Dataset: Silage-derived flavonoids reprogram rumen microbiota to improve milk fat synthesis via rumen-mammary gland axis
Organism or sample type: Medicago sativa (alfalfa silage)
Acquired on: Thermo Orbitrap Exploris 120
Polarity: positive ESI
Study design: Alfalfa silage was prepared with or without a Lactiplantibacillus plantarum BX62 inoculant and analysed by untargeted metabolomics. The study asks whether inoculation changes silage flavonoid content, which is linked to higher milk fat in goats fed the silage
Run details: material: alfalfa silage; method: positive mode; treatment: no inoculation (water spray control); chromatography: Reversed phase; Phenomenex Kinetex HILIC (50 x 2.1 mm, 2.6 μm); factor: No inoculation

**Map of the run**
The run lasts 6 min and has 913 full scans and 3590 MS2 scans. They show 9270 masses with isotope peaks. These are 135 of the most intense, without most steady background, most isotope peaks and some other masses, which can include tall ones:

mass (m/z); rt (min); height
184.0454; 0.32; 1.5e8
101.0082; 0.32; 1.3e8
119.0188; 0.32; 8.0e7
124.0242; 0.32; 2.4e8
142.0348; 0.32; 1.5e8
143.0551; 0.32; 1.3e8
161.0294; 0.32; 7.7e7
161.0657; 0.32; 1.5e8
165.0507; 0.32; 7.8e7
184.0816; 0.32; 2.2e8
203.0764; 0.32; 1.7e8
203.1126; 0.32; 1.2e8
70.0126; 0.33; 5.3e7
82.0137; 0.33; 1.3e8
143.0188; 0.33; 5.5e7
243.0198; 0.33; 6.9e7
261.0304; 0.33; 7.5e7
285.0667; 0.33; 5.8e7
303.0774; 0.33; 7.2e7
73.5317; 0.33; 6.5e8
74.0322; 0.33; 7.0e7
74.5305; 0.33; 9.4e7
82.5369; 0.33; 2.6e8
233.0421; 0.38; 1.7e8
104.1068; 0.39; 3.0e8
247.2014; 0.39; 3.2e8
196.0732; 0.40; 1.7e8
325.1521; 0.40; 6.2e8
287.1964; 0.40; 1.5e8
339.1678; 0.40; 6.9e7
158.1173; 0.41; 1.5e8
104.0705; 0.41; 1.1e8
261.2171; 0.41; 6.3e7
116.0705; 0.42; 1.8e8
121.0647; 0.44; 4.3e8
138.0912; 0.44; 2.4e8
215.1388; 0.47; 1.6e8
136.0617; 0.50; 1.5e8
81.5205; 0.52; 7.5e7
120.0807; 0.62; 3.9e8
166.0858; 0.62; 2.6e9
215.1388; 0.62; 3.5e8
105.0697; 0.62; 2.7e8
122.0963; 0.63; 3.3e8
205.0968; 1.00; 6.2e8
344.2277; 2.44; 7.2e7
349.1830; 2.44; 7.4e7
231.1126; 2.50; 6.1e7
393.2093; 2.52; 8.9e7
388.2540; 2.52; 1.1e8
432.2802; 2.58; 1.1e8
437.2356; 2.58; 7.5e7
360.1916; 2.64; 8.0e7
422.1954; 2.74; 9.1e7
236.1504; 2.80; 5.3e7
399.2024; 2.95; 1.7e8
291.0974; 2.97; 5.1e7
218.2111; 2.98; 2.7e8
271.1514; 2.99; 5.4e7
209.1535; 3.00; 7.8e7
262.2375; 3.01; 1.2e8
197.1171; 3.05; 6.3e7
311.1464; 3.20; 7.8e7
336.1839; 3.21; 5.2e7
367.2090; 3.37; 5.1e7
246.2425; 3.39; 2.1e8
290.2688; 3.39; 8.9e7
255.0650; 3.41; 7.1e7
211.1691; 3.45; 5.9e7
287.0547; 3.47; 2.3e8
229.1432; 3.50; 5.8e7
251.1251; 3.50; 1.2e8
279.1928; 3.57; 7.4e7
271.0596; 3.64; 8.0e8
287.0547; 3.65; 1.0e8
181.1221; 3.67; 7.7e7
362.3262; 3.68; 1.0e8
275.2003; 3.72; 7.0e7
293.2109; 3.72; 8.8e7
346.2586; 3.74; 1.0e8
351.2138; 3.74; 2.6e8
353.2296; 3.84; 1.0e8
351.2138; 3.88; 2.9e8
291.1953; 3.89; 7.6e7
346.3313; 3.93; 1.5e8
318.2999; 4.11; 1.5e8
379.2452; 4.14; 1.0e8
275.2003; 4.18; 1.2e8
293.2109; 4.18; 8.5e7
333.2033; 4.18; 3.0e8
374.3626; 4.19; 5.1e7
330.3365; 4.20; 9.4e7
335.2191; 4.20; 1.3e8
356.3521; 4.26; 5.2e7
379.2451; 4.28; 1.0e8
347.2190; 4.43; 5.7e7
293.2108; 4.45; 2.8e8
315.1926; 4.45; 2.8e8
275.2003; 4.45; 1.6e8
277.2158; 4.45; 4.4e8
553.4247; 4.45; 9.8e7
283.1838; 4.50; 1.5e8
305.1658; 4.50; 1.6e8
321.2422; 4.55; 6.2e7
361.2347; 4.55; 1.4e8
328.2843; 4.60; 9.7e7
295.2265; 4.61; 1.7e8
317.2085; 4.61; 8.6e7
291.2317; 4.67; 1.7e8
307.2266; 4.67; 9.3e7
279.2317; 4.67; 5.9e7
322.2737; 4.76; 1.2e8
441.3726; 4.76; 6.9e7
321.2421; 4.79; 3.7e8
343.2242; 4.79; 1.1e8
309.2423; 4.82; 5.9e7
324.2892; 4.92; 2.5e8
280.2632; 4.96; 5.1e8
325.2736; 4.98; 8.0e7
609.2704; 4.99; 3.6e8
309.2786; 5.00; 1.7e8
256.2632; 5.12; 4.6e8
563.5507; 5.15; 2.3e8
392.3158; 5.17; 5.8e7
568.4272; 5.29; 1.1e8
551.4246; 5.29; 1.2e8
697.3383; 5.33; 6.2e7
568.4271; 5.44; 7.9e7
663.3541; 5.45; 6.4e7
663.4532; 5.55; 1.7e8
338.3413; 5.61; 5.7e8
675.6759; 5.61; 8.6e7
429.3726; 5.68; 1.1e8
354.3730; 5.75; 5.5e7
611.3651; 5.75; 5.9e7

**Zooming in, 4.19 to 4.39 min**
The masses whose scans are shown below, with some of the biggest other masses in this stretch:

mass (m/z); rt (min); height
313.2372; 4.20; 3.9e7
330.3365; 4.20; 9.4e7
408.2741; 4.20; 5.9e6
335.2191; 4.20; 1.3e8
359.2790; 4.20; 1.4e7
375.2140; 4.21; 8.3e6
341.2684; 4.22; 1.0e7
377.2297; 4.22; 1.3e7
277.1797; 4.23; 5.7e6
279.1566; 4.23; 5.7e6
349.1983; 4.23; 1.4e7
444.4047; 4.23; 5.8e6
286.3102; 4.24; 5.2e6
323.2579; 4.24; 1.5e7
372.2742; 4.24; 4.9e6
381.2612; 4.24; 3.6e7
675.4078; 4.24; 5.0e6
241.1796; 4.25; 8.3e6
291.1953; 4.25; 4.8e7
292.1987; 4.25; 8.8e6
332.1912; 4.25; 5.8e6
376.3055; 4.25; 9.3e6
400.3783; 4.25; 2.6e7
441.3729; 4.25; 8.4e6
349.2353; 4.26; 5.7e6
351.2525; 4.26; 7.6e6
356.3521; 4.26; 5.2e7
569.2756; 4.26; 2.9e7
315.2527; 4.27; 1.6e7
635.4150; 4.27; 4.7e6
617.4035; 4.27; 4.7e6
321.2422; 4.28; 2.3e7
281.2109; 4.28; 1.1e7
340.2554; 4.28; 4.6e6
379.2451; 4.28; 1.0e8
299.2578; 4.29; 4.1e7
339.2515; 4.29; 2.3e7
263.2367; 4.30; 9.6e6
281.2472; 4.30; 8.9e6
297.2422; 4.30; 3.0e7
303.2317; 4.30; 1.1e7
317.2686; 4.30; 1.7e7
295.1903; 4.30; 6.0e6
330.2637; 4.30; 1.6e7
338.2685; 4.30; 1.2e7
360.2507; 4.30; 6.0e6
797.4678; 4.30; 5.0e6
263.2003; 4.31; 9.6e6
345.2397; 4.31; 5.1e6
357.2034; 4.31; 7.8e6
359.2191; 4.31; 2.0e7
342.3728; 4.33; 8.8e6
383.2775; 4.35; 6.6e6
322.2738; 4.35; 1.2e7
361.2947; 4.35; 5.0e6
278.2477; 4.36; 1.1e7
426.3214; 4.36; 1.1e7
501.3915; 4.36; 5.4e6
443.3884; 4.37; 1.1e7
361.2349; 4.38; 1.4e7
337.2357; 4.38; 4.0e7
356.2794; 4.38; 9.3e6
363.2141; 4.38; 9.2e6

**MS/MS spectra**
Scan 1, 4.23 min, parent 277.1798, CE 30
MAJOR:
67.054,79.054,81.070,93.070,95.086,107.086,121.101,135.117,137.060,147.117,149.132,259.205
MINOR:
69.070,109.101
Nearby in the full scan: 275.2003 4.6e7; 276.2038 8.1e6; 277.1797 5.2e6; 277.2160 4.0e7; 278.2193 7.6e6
The ion is C17H25O3+.
Peak assignments: m/z 67.054 C5H7+; m/z 69.070 C5H9+; m/z 79.054 C6H7+; m/z 81.070 C6H9+; m/z 93.070 C7H9+; m/z 95.086 C7H11+; m/z 107.086 C8H11+; m/z 109.101 C8H13+; m/z 121.101 C9H13+; m/z 135.117 C10H15+; m/z 137.060 C8H9O2+; m/z 147.117 C11H15+; m/z 149.132 C11H17+
Chance of each structure for C17H24O3 [M+H]+: 31% shogaol, CCCCCC=CC(=O)CCc1ccc(O)c(OC)c1; 69% other

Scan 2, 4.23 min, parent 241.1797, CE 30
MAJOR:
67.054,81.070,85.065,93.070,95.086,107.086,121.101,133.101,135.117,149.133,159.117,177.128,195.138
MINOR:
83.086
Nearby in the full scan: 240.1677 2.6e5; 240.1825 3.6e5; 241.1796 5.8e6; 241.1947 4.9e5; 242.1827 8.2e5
A weak lead: FA 12:2;O ethyl ester, C14H24O3, [M+H]+.
Peak assignments: m/z 67.054 C5H7+; m/z 81.070 C6H9+; m/z 83.086 C6H11+; m/z 85.065 C5H9O+; m/z 93.070 C7H9+; m/z 95.086 C7H11+; m/z 107.086 C8H11+; m/z 121.101 C9H13+; m/z 135.117 C10H15+; m/z 149.133 C11H17+; m/z 159.117 C12H15+; m/z 177.128 C12H17O+; m/z 195.138 C12H19O2+

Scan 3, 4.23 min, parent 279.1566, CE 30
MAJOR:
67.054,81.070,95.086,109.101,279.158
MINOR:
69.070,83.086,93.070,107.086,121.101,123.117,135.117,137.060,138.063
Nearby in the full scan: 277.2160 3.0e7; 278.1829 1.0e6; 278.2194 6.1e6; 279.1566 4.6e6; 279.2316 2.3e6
Best ion formula, uncertain: C14H24NaO4+.
Peak assignments: m/z 67.054 C5H7+; m/z 69.070 C5H9+; m/z 81.070 C6H9+; m/z 83.086 C6H11+; m/z 93.070 C7H9+; m/z 95.086 C7H11+; m/z 107.086 C8H11+; m/z 109.101 C8H13+; m/z 121.101 C9H13+; m/z 123.117 C9H15+; m/z 135.117 C10H15+; m/z 137.060 C8H9O2+; m/z 279.158 C14H24NaO4+ (precursor)

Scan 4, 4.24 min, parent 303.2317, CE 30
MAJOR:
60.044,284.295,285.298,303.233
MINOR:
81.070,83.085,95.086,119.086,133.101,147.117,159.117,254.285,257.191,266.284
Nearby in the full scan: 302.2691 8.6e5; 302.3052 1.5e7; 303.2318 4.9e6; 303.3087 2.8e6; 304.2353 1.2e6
Best ion formula, uncertain: C20H31O2+.

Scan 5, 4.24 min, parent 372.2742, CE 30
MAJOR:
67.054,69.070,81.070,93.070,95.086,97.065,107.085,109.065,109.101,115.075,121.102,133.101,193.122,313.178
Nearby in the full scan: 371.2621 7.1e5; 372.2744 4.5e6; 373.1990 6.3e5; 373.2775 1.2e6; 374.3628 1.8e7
The ion is C20H38NO5+.
Peak assignments: m/z 67.054 C5H7+; m/z 69.070 C5H9+; m/z 81.070 C6H9+; m/z 93.070 C7H9+; m/z 95.086 C7H11+; m/z 97.065 C6H9O+; m/z 107.085 C8H11+; m/z 109.065 C7H9O+; m/z 109.101 C8H13+; m/z 115.075 C6H11O2+; m/z 121.102 C9H13+; m/z 133.101 C10H13+; m/z 193.122 C12H17O2+

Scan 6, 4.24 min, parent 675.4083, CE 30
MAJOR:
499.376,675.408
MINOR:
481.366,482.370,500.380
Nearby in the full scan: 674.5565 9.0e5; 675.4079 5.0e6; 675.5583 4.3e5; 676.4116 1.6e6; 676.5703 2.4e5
Likely formula C36H60O10 ([M+Na]+, ion C36H60NaO10+).
Peak assignments: m/z 481.366 C30H50NaO3+; m/z 499.376 C30H52NaO4+; m/z 675.408 C36H60NaO10+ (precursor)

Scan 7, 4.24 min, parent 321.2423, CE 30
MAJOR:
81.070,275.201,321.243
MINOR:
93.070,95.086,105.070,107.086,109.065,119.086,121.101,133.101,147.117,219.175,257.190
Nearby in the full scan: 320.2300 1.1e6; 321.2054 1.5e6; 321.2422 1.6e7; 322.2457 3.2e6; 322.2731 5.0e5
A weak lead: FA 18:4;O ethyl ester, C20H32O3, [M+H]+.
Peak assignments: m/z 81.070 C6H9+; m/z 93.070 C7H9+; m/z 95.086 C7H11+; m/z 105.070 C8H9+; m/z 107.086 C8H11+; m/z 109.065 C7H9O+; m/z 119.086 C9H11+; m/z 121.101 C9H13+; m/z 133.101 C10H13+; m/z 147.117 C11H15+; m/z 219.175 C15H23O+; m/z 257.190 C18H25O+; m/z 275.201 C18H27O2+; m/z 321.243 C20H33O3+ (precursor)

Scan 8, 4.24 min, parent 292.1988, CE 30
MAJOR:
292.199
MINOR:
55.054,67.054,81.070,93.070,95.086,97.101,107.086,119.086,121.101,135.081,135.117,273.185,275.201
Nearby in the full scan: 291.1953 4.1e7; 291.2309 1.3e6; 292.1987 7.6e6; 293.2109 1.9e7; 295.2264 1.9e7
Best ion formula, uncertain: C18H27O3+. What was isolated is the M+1 isotope of that ion.

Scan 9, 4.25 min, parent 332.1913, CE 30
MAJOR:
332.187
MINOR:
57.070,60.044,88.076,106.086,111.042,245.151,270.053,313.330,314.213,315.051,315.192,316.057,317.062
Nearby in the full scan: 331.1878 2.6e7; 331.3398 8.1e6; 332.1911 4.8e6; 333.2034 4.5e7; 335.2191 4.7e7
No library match. No confident formula. Fragments with one fitting formula: 106.086 C4H12NO2+, 88.076 C4H10NO+, 60.044 C2H6NO+, 57.070 C4H9+.

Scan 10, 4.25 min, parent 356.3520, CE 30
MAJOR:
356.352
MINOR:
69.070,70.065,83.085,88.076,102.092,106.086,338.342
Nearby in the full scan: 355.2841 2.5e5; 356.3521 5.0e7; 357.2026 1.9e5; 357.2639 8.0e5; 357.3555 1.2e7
The ion is C22H46NO2+.
Peak assignments: m/z 69.070 C5H9+; m/z 70.065 C4H8N+; m/z 83.085 C6H11+; m/z 88.076 C4H10NO+; m/z 102.092 C5H12NO+; m/z 106.086 C4H12NO2+; m/z 338.342 C22H44NO+; m/z 356.352 C22H46NO2+ (precursor)

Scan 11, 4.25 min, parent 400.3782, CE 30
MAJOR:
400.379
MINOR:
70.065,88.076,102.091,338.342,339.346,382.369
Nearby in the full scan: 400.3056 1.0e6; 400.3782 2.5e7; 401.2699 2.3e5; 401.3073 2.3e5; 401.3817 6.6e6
Tentatively CCCCCCCCC=CCCCCCCCCN(CCO)CCOCCO or a related isomer (C24H49NO3, [M+H]+).
Peak assignments: m/z 88.076 C4H10NO+; m/z 102.091 C5H12NO+; m/z 338.342 C22H44NO+; m/z 382.369 C24H48NO2+; m/z 400.379 C24H50NO3+ (precursor)

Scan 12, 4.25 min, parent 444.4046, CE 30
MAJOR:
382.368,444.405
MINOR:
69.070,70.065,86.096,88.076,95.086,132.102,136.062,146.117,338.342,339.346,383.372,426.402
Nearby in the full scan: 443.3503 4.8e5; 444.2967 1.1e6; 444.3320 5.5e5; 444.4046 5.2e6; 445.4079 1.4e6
Best ion formula, uncertain: C26H54NO4+. This spectrum alone may not be enough to confirm it.
Peak assignments: m/z 70.065 C4H8N+; m/z 88.076 C4H10NO+; m/z 132.102 C6H14NO2+; m/z 146.117 C7H16NO2+; m/z 338.342 C22H44NO+; m/z 382.368 C24H48NO2+; m/z 444.405 C26H54NO4+ (precursor)
Chance of each structure for C26H53NO4 [M+H]+: 40% CCCCCCCCC=CCCCCCCCCN(CCOCCO)CCOCCO; 60% other

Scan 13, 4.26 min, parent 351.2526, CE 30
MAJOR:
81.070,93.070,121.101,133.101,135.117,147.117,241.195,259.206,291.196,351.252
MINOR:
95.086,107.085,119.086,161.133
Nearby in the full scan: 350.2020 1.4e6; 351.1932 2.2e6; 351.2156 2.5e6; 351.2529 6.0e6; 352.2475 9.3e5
The ion is C21H35O4+.
Peak assignments: m/z 81.070 C6H9+; m/z 93.070 C7H9+; m/z 95.086 C7H11+; m/z 107.085 C8H11+; m/z 119.086 C9H11+; m/z 121.101 C9H13+; m/z 133.101 C10H13+; m/z 135.117 C10H15+; m/z 147.117 C11H15+; m/z 161.133 C12H17+; m/z 241.195 C18H25+; m/z 259.206 C18H27O+; m/z 291.196 C18H27O3+; m/z 351.252 C21H35O4+ (precursor)

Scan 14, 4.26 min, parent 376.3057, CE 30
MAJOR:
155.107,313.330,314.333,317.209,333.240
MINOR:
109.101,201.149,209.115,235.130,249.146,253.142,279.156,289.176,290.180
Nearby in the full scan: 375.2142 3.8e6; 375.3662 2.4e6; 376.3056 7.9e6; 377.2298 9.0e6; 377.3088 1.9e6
Best ion formula, uncertain: C20H42NO5+. This ion alone may not settle the call.

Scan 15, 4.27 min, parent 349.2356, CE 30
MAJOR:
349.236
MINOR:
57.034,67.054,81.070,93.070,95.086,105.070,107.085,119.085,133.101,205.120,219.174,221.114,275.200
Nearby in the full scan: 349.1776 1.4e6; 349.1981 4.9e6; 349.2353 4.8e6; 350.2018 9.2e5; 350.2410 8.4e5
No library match. Tentative formulas, best first: C19H34NaO4+, score 0.18. Fragments with one fitting formula: 133.101 C10H13+, 119.085 C9H11+, 107.085 C8H11+, 105.070 C8H9+, 95.086 C7H11+, 93.070 C7H9+, 81.070 C6H9+, 67.054 C5H7+, 57.034 C3H5O+. The spectrum may be mixed.

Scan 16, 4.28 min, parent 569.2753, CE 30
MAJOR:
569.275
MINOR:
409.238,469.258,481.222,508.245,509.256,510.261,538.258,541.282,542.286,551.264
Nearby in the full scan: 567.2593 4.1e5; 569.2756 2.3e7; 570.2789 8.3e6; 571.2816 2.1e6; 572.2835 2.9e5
Likely formula C33H36N4O5 ([M+H]+, ion C33H37N4O5+).
Peak assignments: m/z 481.222 C29H29N4O3+; m/z 508.245 C31H32N4O3+•; m/z 509.256 C31H33N4O3+; m/z 538.258 C32H34N4O4+•; m/z 541.282 C32H37N4O4+; m/z 551.264 C33H35N4O4+; m/z 569.275 C33H37N4O5+ (precursor)
Chance of each structure for C33H36N4O5 [M+H]+: 36% C=CC1C2=Cc3[nH]c(c(CCC(=O)O)c3C)C=c3[nH]c(c(C)c3CCC(=O)O)=Cc3[nH]c(c(=CO)c3C)=CC(=C1C)N2; 9% C=Cc1c2[nH]c(c1C)C=c1[nH]c(c(CCC(=O)O)c1C)=Cc1[nH]c(c(C)c1CCC(=O)O)C=c1[nH]c(c(C)c1CO)=C2; 55% other

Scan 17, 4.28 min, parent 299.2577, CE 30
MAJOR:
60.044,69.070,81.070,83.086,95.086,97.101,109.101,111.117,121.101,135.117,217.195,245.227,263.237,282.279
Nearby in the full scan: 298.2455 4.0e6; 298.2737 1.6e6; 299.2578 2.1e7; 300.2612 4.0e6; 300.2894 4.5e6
The ion is C18H35O3+.
Peak assignments: m/z 69.070 C5H9+; m/z 81.070 C6H9+; m/z 83.086 C6H11+; m/z 95.086 C7H11+; m/z 97.101 C7H13+; m/z 109.101 C8H13+; m/z 111.117 C8H15+; m/z 121.101 C9H13+; m/z 135.117 C10H15+; m/z 217.195 C16H25+; m/z 245.227 C18H29+; m/z 263.237 C18H31O+

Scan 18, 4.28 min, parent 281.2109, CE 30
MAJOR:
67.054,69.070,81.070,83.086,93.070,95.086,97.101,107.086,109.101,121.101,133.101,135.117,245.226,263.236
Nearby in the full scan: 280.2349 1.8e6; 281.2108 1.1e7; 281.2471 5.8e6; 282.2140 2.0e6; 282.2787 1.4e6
The ion is C17H29O3+.
Peak assignments: m/z 67.054 C5H7+; m/z 69.070 C5H9+; m/z 81.070 C6H9+; m/z 83.086 C6H11+; m/z 93.070 C7H9+; m/z 95.086 C7H11+; m/z 97.101 C7H13+; m/z 107.086 C8H11+; m/z 109.101 C8H13+; m/z 121.101 C9H13+; m/z 133.101 C10H13+; m/z 135.117 C10H15+

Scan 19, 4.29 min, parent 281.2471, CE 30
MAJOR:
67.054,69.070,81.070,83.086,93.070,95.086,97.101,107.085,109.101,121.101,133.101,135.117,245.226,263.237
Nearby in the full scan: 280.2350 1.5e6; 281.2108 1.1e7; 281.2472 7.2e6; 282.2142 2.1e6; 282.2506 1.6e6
Appears at about the same time as scan 17, and together they fit one molecule, C18H34O3, as [M+H]+ there and [M+H-H2O]+ here. That would make the ion C18H33O2+.
Peak assignments: m/z 67.054 C5H7+; m/z 69.070 C5H9+; m/z 81.070 C6H9+; m/z 83.086 C6H11+; m/z 93.070 C7H9+; m/z 95.086 C7H11+; m/z 97.101 C7H13+; m/z 107.085 C8H11+; m/z 109.101 C8H13+; m/z 121.101 C9H13+; m/z 133.101 C10H13+; m/z 135.117 C10H15+; m/z 245.226 C18H29+; m/z 263.237 C18H31O+

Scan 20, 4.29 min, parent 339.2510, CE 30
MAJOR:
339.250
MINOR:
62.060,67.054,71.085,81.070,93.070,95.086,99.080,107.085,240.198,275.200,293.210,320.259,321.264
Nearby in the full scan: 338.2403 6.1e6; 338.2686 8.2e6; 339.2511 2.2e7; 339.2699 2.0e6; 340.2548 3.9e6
The ion is C18H36NaO4+. A better scan would help confirm this.

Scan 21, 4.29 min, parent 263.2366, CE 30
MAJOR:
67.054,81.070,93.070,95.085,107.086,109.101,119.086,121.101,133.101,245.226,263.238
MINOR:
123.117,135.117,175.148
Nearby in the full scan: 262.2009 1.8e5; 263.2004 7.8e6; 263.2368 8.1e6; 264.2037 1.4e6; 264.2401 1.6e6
Comes out with scan 17, and the two masses fit one molecule, C18H34O3, as [M+H]+ there and [M+H-2H2O]+ here. That would make the ion C18H31O+.
Peak assignments: m/z 67.054 C5H7+; m/z 81.070 C6H9+; m/z 93.070 C7H9+; m/z 95.085 C7H11+; m/z 107.086 C8H11+; m/z 109.101 C8H13+; m/z 119.086 C9H11+; m/z 121.101 C9H13+; m/z 123.117 C9H15+; m/z 133.101 C10H13+; m/z 135.117 C10H15+; m/z 175.148 C13H19+; m/z 245.226 C18H29+; m/z 263.238 C18H31O+ (precursor)

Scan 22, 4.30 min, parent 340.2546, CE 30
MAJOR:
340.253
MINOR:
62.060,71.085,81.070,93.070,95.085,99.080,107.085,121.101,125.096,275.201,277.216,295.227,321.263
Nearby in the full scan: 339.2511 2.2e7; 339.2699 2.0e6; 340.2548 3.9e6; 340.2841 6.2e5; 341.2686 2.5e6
Likely formula C18H36O4 ([M+Na]+, ion C18H36NaO4+). What was isolated is the M+1 isotope of that ion.

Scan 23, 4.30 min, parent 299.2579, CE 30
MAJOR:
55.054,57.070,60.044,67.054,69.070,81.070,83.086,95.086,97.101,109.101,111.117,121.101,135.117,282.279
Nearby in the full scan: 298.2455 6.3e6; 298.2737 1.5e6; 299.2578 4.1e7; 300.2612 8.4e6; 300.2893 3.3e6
The ion is C18H35O3+.
Peak assignments: m/z 55.054 C4H7+; m/z 57.070 C4H9+; m/z 67.054 C5H7+; m/z 69.070 C5H9+; m/z 81.070 C6H9+; m/z 83.086 C6H11+; m/z 95.086 C7H11+; m/z 97.101 C7H13+; m/z 109.101 C8H13+; m/z 111.117 C8H15+; m/z 121.101 C9H13+; m/z 135.117 C10H15+

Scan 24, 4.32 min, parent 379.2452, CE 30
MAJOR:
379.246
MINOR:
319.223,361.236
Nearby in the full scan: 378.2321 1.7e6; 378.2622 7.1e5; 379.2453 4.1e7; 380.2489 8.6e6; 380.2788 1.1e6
The ion is C20H36NaO5+.

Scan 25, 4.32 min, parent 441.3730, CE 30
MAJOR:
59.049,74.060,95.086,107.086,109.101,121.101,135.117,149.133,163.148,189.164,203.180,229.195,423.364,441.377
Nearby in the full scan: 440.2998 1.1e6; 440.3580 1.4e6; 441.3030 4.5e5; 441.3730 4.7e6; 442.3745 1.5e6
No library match. No confident formula. Fragments with one fitting formula: 163.148 C12H19+, 149.133 C11H17+, 135.117 C10H15+, 121.101 C9H13+, 109.101 C8H13+, 107.086 C8H11+, 95.086 C7H11+, 74.060 C3H8NO+, 59.049 C3H7O+.

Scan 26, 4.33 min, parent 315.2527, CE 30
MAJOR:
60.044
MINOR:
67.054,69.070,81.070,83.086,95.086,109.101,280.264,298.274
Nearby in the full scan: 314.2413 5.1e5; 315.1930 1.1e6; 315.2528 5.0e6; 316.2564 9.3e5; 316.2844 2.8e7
The ion is C18H35O4+. This ion alone may not settle the call. Some main peaks are unassigned, so the spectrum may be mixed.

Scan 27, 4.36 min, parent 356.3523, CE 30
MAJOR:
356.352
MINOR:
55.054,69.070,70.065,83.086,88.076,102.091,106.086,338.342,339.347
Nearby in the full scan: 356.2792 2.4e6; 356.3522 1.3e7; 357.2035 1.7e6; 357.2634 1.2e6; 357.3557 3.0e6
[M+H]+ of C22H45NO2; probably n-oleyldiethanolamine, CCCCCCCCC=CCCCCCCCCN(CCO)CCO or a near isomer.
Peak assignments: m/z 55.054 C4H7+; m/z 69.070 C5H9+; m/z 70.065 C4H8N+; m/z 83.086 C6H11+; m/z 88.076 C4H10NO+; m/z 102.091 C5H12NO+; m/z 106.086 C4H12NO2+; m/z 338.342 C22H44NO+; m/z 356.352 C22H46NO2+ (precursor)

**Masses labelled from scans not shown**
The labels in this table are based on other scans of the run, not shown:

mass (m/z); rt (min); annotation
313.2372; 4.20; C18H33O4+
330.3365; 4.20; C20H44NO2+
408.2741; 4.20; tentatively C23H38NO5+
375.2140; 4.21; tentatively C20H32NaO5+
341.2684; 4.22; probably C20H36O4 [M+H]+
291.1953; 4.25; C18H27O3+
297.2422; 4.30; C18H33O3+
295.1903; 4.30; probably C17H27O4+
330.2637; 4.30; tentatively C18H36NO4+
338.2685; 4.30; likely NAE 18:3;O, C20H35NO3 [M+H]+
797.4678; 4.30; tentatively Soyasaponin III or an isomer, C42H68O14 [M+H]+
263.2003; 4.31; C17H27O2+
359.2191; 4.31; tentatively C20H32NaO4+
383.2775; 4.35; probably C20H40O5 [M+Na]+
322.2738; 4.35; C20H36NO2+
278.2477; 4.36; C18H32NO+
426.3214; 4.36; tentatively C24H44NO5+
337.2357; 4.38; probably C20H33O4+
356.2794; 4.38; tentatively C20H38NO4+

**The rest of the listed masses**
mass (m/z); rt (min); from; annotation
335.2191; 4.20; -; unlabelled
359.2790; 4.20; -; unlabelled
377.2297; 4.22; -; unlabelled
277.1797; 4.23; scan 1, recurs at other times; C17H25O3+ (perhaps background, or a peak's tail)
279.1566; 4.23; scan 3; tentatively C14H24NaO4+
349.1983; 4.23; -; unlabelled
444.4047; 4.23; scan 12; tentatively C26H54NO4+
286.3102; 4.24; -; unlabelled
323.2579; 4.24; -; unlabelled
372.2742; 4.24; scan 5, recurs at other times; C20H38NO5+ (perhaps background, or a peak's tail)
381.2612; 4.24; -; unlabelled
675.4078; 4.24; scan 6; probably C36H60O10 [M+Na]+
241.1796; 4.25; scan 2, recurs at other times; tentatively FA 12:2;O ethyl ester, C14H24O3 [M+H]+ (perhaps background, or a peak's tail)
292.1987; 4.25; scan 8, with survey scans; probably an isotope peak of 291.1953
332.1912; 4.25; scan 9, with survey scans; probably an isotope peak of 331.1878
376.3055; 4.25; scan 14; tentatively C20H42NO5+
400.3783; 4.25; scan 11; tentatively CCCCCCCCC=CCCCCCCCCN(CCO)CCOCCO or an isomer, C24H49NO3 [M+H]+, usually a lab contaminant
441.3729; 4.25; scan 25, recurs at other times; unlabelled (perhaps background, or a peak's tail)
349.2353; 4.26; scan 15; unlabelled
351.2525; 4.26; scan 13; C21H35O4+
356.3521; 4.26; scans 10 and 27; likely n-oleyldiethanolamine or an isomer, C22H45NO2 [M+H]+, usually a lab contaminant
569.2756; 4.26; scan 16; probably C33H36N4O5 [M+H]+
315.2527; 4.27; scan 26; probably C18H35O4+ (the spectrum may be mixed)
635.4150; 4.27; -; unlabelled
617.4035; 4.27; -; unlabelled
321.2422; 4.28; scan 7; tentatively FA 18:4;O ethyl ester, C20H32O3 [M+H]+
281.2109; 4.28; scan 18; C17H29O3+
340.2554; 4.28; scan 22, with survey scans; probably an isotope peak of 339.2515
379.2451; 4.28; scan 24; probably C20H36NaO5+
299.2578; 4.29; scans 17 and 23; C18H35O3+
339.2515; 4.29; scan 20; probably C18H36NaO4+
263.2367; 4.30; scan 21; C18H31O+
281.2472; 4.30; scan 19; C18H33O2+
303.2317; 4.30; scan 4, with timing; probably [M+H-H2O]+ of the molecule that gives 321.2422 (tentatively FA 18:4;O ethyl ester)
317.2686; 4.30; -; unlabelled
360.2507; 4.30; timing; probably [M+Na]+ of the molecule that gives 338.2685 (likely NAE 18:3;O)
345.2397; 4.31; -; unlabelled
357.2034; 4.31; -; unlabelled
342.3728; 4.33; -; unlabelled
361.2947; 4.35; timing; probably [M+H]+ of the molecule that gives 383.2775 (C20H40O5)
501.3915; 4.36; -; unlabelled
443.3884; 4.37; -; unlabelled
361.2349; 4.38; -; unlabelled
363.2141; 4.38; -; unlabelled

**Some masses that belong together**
- At 4.28 min, 2 masses probably come from one molecule, tentatively FA 18:4;O ethyl ester (C20H32O3): 321.2422 [M+H]+ and 303.2317 [M+H-H2O]+.
- At 4.30 min, 2 masses probably come from one molecule, likely NAE 18:3;O (C20H35NO3): 338.2685 [M+H]+ and 360.2507 [M+Na]+.
- At 4.35 min, 2 masses probably come from one molecule, C20H40O5: 383.2775 [M+Na]+ and 361.2947 [M+H]+.